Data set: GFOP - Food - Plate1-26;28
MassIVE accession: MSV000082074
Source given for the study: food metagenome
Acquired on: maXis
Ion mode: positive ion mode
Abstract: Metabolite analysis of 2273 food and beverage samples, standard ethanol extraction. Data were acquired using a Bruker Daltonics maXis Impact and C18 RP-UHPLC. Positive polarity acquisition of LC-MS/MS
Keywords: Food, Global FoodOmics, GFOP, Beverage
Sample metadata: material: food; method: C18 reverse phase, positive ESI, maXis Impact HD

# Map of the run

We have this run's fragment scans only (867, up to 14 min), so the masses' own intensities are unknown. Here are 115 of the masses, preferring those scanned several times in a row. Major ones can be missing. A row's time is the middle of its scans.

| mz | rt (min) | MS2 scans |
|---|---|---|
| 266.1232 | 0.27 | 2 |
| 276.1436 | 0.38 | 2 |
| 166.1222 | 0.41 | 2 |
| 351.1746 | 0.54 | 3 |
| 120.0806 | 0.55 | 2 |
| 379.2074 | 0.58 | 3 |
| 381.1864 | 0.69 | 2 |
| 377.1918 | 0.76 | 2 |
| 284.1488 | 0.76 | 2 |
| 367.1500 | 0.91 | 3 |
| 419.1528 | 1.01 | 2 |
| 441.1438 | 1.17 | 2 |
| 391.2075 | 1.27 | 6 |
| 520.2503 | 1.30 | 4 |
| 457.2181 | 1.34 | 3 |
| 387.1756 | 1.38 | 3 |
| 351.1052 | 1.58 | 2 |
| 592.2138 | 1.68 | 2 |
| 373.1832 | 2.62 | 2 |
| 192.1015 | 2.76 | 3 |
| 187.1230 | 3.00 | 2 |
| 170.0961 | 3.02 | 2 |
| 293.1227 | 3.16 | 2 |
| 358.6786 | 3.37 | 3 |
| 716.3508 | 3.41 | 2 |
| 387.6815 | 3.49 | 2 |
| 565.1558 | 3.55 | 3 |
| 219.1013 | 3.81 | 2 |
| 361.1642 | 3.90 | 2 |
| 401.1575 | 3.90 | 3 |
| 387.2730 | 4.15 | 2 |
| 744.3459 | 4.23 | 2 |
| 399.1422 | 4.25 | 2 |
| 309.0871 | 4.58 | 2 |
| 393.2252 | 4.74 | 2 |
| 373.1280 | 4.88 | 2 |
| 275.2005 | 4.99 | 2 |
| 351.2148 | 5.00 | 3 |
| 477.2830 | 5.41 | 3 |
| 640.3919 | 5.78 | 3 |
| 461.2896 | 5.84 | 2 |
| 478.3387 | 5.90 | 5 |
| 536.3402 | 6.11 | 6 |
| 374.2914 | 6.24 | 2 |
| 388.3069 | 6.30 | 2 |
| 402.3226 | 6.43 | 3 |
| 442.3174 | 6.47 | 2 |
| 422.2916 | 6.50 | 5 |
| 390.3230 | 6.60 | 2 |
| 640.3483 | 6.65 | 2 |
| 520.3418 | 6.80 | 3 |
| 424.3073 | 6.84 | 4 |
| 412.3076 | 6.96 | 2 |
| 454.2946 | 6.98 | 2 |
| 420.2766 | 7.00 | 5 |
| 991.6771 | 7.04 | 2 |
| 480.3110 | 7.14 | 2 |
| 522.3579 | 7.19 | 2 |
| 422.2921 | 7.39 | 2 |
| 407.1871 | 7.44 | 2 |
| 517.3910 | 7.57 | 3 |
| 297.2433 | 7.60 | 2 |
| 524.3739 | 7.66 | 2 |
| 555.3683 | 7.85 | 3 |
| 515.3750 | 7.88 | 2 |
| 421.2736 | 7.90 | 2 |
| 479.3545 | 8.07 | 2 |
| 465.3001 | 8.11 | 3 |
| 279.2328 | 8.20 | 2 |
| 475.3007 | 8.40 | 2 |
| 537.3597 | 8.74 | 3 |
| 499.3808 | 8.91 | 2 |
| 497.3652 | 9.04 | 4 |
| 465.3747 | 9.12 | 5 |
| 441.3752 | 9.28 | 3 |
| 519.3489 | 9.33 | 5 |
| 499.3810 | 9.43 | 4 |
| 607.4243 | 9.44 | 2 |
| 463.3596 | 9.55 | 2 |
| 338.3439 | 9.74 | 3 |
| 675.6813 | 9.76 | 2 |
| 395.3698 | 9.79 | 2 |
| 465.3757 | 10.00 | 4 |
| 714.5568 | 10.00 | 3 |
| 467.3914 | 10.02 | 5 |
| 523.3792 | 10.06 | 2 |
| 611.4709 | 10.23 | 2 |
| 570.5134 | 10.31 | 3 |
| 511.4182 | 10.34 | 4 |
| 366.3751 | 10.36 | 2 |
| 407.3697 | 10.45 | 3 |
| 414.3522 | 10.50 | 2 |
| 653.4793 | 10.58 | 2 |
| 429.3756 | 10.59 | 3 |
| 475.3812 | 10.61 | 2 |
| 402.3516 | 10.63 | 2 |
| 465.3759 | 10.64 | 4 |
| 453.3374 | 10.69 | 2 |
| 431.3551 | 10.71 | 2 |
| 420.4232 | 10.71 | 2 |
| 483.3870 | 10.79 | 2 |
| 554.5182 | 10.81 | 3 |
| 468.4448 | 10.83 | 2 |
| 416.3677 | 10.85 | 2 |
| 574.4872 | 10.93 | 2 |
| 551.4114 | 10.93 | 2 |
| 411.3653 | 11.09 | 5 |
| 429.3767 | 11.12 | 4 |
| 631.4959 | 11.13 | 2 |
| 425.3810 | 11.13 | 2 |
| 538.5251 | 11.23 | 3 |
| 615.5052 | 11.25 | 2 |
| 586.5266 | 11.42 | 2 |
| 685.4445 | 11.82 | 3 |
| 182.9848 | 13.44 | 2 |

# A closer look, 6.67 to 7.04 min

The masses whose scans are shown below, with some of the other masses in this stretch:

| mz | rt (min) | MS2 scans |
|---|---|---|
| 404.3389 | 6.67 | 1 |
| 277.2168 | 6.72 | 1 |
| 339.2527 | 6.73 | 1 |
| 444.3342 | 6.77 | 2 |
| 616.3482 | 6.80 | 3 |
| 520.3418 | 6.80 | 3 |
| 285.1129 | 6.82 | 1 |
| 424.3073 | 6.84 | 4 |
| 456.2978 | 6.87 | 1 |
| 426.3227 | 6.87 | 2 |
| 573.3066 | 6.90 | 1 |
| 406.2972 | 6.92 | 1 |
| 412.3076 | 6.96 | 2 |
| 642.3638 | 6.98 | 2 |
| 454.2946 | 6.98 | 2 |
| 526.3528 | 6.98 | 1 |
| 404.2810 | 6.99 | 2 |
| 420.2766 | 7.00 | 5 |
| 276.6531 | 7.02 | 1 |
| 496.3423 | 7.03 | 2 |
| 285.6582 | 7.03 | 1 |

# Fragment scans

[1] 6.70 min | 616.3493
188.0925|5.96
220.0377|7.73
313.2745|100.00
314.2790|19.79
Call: Composition C27H55NO12P+; not identified further. Class: Glycerophospholipids.
Peak assignments: m/z 188.0925 C8H14NO4+ | m/z 313.2745 C19H37O3+

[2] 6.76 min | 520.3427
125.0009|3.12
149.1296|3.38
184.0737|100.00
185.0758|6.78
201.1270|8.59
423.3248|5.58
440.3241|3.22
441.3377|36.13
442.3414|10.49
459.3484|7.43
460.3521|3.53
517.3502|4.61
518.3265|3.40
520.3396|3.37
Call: Tentatively the lipid LPC 18:2 (C26H50NO7P, [M+H]+).
Peak assignments: m/z 184.0737 C5H15NO4P+ | m/z 201.1270 C14H17O+ | m/z 423.3248 C22H48O5P+ loss of C4H3NO2 | m/z 520.3396 C26H51NO7P+ (precursor)

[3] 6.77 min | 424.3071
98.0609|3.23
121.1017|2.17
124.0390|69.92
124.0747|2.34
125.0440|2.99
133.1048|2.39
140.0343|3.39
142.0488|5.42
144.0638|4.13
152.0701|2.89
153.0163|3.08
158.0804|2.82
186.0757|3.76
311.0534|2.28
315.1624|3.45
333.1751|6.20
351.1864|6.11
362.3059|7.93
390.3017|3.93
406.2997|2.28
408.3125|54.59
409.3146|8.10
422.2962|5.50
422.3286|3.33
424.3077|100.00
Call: Best ion formula, uncertain: C24H42NO5+.
Peak assignments: m/z 98.0609 C5H8NO+ | m/z 124.0390 C6H6NO2+ | m/z 140.0343 C6H6NO3+ | m/z 142.0488 C6H8NO3+ | m/z 144.0638 C6H10NO3+ | m/z 152.0701 C8H10NO2+ | m/z 158.0804 C7H12NO3+ | m/z 186.0757 C8H12NO4+ | m/z 362.3059 C23H40NO2+ loss of CH2O3 | m/z 424.3077 C24H42NO5+ (precursor)

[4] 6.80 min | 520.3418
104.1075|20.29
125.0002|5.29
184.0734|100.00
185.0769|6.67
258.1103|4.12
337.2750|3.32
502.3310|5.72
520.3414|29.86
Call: lysophosphatidylcholine; LPC 18:2; C26H50NO7P; [M+H]+.
Peak assignments: m/z 104.1075 C5H14NO+ | m/z 125.0002 C2H6O4P+ | m/z 184.0734 C5H15NO4P+ | m/z 502.3310 C26H49NO6P+ loss of H2O | m/z 520.3414 C26H51NO7P+ (precursor)

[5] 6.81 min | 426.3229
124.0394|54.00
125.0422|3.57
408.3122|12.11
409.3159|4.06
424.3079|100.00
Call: Best ion formula, uncertain: C24H44NO5+.

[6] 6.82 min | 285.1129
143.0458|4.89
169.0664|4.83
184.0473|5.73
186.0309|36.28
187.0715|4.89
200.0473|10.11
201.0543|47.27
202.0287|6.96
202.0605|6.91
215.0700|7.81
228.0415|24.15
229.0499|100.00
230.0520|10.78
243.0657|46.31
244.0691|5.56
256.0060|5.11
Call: Tentatively 4-methoxy-6-(2-methylbut-3-en-2-yl)furo[3,2-g]chromen-7-one, C=CC(C)(C)c1cc2c(OC)c3ccoc3cc2oc1=O (C17H16O4, [M+H]+). Class: Coumarins and derivatives.
Chance of each structure for C17H16O4 [M+H]+: 4-methoxy-6-(2-methylbut-3-en-2-yl)furo[3,2-g]chromen-7-one, C=CC(C)(C)c1cc2c(OC)c3ccoc3cc2oc1=O 0.57 | none of these 0.43
Peak assignments: m/z 169.0664 C12H9O+ | m/z 201.0543 C12H9O3+ loss of C5H8O | m/z 215.0700 C13H11O3+ loss of C4H6O | m/z 229.0499 C13H9O4+ loss of C4H8 | m/z 243.0657 C14H11O4+ loss of C3H6

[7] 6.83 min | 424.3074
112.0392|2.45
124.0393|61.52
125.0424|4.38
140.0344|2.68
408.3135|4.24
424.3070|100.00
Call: Composition C24H42NO5+; not identified further.
Peak assignments: m/z 124.0393 C6H6NO2+ | m/z 140.0344 C6H6NO3+ | m/z 424.3070 C24H42NO5+ (precursor)

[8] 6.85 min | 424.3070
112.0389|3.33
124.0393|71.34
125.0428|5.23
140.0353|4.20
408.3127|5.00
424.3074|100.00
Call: Composition C24H42NO5+; not identified further.
Peak assignments: m/z 112.0389 C5H6NO2+ | m/z 124.0393 C6H6NO2+ | m/z 140.0353 C6H6NO3+ | m/z 424.3074 C24H42NO5+ (precursor)

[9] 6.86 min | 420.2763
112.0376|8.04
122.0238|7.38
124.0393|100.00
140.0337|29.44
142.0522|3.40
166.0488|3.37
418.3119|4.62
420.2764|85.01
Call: Composition C24H38NO5+; not identified further. A better scan would help confirm this.
Peak assignments: m/z 112.0376 C5H6NO2+ | m/z 122.0238 C6H4NO2+ | m/z 124.0393 C6H6NO2+ | m/z 140.0337 C6H6NO3+ | m/z 420.2764 C24H38NO5+ (precursor)

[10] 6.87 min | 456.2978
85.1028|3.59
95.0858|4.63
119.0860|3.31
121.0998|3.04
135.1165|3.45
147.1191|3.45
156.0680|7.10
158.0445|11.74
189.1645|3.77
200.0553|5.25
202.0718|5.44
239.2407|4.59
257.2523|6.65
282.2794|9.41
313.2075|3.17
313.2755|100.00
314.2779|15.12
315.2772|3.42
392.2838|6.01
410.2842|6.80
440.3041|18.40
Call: No formula scored well. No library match.

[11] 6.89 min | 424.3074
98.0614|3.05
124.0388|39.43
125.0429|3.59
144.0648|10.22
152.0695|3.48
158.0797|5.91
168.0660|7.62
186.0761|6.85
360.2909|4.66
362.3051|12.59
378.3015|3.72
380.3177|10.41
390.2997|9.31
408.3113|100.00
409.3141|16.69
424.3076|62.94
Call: Best ion formula, uncertain: C24H42NO5+.

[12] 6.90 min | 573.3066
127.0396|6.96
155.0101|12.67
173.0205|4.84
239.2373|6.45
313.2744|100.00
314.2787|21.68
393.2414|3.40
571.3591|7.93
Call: Probably LPI 16:0, C25H49O12P, as [M+H]+.
Peak assignments: m/z 127.0396 C6H7O3+ | m/z 155.0101 C3H8O5P+ | m/z 173.0205 C3H10O6P+ | m/z 239.2373 C16H31O+ | m/z 313.2744 C19H37O3+

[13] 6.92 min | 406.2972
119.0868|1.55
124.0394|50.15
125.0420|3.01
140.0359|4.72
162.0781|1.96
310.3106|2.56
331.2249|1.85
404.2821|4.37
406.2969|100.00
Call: Best ion formula, uncertain: C24H40NO4+.
Peak assignments: m/z 124.0394 C6H6NO2+ | m/z 140.0359 C6H6NO3+ | m/z 406.2969 C24H40NO4+ (precursor)

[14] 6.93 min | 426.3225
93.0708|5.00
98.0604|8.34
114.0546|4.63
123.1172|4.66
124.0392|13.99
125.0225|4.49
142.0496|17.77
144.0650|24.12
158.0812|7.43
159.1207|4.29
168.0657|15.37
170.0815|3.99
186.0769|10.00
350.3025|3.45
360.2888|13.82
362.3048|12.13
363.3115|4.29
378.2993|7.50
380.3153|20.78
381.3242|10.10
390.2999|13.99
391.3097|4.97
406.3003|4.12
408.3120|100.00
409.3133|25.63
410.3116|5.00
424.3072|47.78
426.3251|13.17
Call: Best ion formula, uncertain: C24H44NO5+.
Peak assignments: m/z 93.0708 C7H9+ | m/z 98.0604 C5H8NO+ | m/z 114.0546 C5H8NO2+ | m/z 123.1172 C9H15+ | m/z 124.0392 C6H6NO2+ | m/z 125.0225 C6H5O3+ | m/z 142.0496 C6H8NO3+ | m/z 144.0650 C6H10NO3+ | m/z 158.0812 C7H12NO3+ | m/z 168.0657 C8H10NO3+ | m/z 186.0769 C8H12NO4+ | m/z 360.2888 C23H38NO2+ | m/z 362.3048 C23H40NO2+ loss of CH2O2 + H2O | m/z 378.2993 C23H40NO3+ loss of CH4O2 | m/z 380.3153 C23H42NO3+ loss of CH2O2 | m/z 390.2999 C24H40NO3+ loss of 2 H2O | m/z 408.3120 C24H42NO4+ loss of H2O | m/z 426.3251 C24H44NO5+ (precursor)

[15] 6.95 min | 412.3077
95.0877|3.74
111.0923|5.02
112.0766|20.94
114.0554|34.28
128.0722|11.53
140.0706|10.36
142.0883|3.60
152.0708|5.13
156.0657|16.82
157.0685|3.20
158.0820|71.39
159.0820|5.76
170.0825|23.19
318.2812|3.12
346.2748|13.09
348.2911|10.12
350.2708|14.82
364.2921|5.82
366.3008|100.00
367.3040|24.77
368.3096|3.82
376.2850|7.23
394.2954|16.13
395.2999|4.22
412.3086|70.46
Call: Precursor loses H2O to 394.2954, CH2O2 to 366.3008, CH2O2 + H2O to 348.2911. Fragments with one fitting formula: 128.0722 C6H10NO2+, 111.0923 C6H11N2+. No formula scored well. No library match.

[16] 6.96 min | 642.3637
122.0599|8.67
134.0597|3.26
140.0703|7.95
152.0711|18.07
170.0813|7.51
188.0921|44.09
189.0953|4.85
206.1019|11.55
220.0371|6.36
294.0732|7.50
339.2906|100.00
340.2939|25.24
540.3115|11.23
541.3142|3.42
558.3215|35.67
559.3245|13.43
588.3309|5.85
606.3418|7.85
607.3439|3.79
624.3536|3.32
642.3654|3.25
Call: Formula candidates: C36H52NO9+, score 0.54. If right, neutral C36H51NO9, [M+H]+. Assuming C36H52NO9+: assigned product ions: 606.3418 C36H48NO7+, 588.3309 C36H46NO6+, 558.3215 C35H44NO5+, 339.2906 C21H39O3+, 206.1019 C8H16NO5+, 188.0921 C8H14NO4+, 170.0813 C8H12NO3+, 152.0711 C8H10NO2+, 140.0703 C7H10NO2+, 122.0599 C7H8NO+. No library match.

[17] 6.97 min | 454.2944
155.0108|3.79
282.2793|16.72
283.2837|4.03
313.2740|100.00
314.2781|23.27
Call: lysophosphatidylethanolamine; LPE 16:0; C21H44NO7P; [M+H]+.
Peak assignments: m/z 282.2793 C18H36NO+ | m/z 313.2740 C19H37O3+

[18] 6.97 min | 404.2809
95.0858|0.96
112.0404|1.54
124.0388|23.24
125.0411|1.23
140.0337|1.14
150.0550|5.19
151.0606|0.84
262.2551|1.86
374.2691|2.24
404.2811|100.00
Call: Best ion formula, uncertain: C24H38NO4+.
Peak assignments: m/z 95.0858 C7H11+ | m/z 112.0404 C5H6NO2+ | m/z 124.0388 C6H6NO2+ | m/z 140.0337 C6H6NO3+ | m/z 150.0550 C8H8NO2+ | m/z 262.2551 C18H32N+ | m/z 374.2691 C23H36NO3+ loss of CH2O | m/z 404.2811 C24H38NO4+ (precursor)

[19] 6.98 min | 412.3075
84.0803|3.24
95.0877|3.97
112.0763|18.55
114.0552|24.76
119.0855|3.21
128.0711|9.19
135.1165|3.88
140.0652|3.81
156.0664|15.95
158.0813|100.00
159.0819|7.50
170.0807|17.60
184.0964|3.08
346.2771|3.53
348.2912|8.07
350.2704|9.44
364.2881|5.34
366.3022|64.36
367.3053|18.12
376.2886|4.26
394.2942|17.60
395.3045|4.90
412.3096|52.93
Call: Ion C23H42NO5+; neutral C23H41NO5, RDBE 4; structure open.
Peak assignments: m/z 112.0763 C6H10NO+ | m/z 114.0552 C5H8NO2+ | m/z 128.0711 C6H10NO2+ | m/z 156.0664 C7H10NO3+ | m/z 158.0813 C7H12NO3+ | m/z 170.0807 C8H12NO3+ | m/z 348.2912 C22H38NO2+ loss of CH2O2 + H2O | m/z 350.2704 C21H36NO3+ loss of C2H6O2 | m/z 364.2881 C22H38NO3+ loss of CH4O2 | m/z 366.3022 C22H40NO3+ loss of CH2O2 | m/z 376.2886 C23H38NO3+ loss of 2 H2O | m/z 394.2942 C23H40NO4+ loss of H2O | m/z 412.3096 C23H42NO5+ (precursor)

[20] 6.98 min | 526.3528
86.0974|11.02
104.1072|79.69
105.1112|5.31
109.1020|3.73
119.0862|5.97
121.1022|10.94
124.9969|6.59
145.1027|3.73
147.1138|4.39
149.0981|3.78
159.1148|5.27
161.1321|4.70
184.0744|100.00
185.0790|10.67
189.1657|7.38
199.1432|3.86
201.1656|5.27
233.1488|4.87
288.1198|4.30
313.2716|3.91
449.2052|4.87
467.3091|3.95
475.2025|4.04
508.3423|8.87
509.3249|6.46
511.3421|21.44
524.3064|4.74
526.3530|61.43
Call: Best ion formula, uncertain: C25H53NO8P+. Class: Glycerophospholipids.
Peak assignments: m/z 86.0974 C5H12N+ | m/z 104.1072 C5H14NO+ | m/z 119.0862 C9H11+ | m/z 121.1022 C9H13+ | m/z 161.1321 C12H17+ | m/z 189.1657 C14H21+ | m/z 201.1656 C15H21+ | m/z 288.1198 C9H23NO7P+ | m/z 508.3423 C25H51NO7P+ loss of H2O | m/z 509.3249 C25H50O8P+ loss of NH3 | m/z 526.3530 C25H53NO8P+ (precursor)

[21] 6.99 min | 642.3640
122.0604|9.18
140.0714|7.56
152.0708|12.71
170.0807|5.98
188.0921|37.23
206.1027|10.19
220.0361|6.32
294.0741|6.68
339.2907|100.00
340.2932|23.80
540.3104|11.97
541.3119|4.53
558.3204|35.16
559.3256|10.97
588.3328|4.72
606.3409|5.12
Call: No formula scored well. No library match.

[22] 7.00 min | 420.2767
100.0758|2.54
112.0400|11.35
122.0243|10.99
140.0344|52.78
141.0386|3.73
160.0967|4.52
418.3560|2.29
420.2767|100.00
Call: Composition C24H38NO5+; not identified further.
Peak assignments: m/z 100.0758 C5H10NO+ | m/z 112.0400 C5H6NO2+ | m/z 122.0243 C6H4NO2+ | m/z 140.0344 C6H6NO3+ | m/z 160.0967 C7H14NO3+ | m/z 420.2767 C24H38NO5+ (precursor)

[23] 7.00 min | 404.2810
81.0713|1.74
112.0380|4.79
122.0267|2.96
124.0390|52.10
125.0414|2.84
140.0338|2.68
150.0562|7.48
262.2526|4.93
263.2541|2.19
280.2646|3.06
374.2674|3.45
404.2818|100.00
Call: Best ion formula, uncertain: C24H38NO4+.
Peak assignments: m/z 112.0380 C5H6NO2+ | m/z 124.0390 C6H6NO2+ | m/z 140.0338 C6H6NO3+ | m/z 150.0562 C8H8NO2+ | m/z 262.2526 C18H32N+ | m/z 280.2646 C18H34NO+ | m/z 374.2674 C23H36NO3+ loss of CH2O | m/z 404.2818 C24H38NO4+ (precursor)

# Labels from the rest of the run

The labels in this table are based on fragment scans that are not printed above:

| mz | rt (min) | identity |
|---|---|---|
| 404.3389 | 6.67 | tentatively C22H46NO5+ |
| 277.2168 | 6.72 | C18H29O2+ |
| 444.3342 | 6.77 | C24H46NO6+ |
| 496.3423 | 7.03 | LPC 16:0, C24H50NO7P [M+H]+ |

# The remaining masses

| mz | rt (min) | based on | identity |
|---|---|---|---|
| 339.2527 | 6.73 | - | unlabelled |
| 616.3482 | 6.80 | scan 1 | C27H55NO12P+ |
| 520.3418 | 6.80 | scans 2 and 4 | LPC 18:2, C26H50NO7P [M+H]+ |
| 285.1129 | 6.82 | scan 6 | tentatively 4-methoxy-6-(2-methylbut-3-en-2-yl)furo[3,2-g]chromen-7-one, C17H16O4 [M+H]+ |
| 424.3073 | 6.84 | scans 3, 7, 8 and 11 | tentatively C24H42NO5+ |
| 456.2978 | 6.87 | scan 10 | unlabelled |
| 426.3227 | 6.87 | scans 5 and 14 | tentatively C24H44NO5+ |
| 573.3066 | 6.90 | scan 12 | likely LPI 16:0, C25H49O12P [M+H]+ |
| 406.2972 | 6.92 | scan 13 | tentatively C24H40NO4+ |
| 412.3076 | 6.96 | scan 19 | C23H42NO5+ |
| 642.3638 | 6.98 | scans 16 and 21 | unlabelled |
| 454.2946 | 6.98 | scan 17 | LPE 16:0, C21H44NO7P [M+H]+ |
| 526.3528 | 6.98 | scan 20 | tentatively C25H53NO8P+ |
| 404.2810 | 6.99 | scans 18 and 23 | tentatively C24H38NO4+ |
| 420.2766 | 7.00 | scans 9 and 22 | probably C24H38NO5+ |
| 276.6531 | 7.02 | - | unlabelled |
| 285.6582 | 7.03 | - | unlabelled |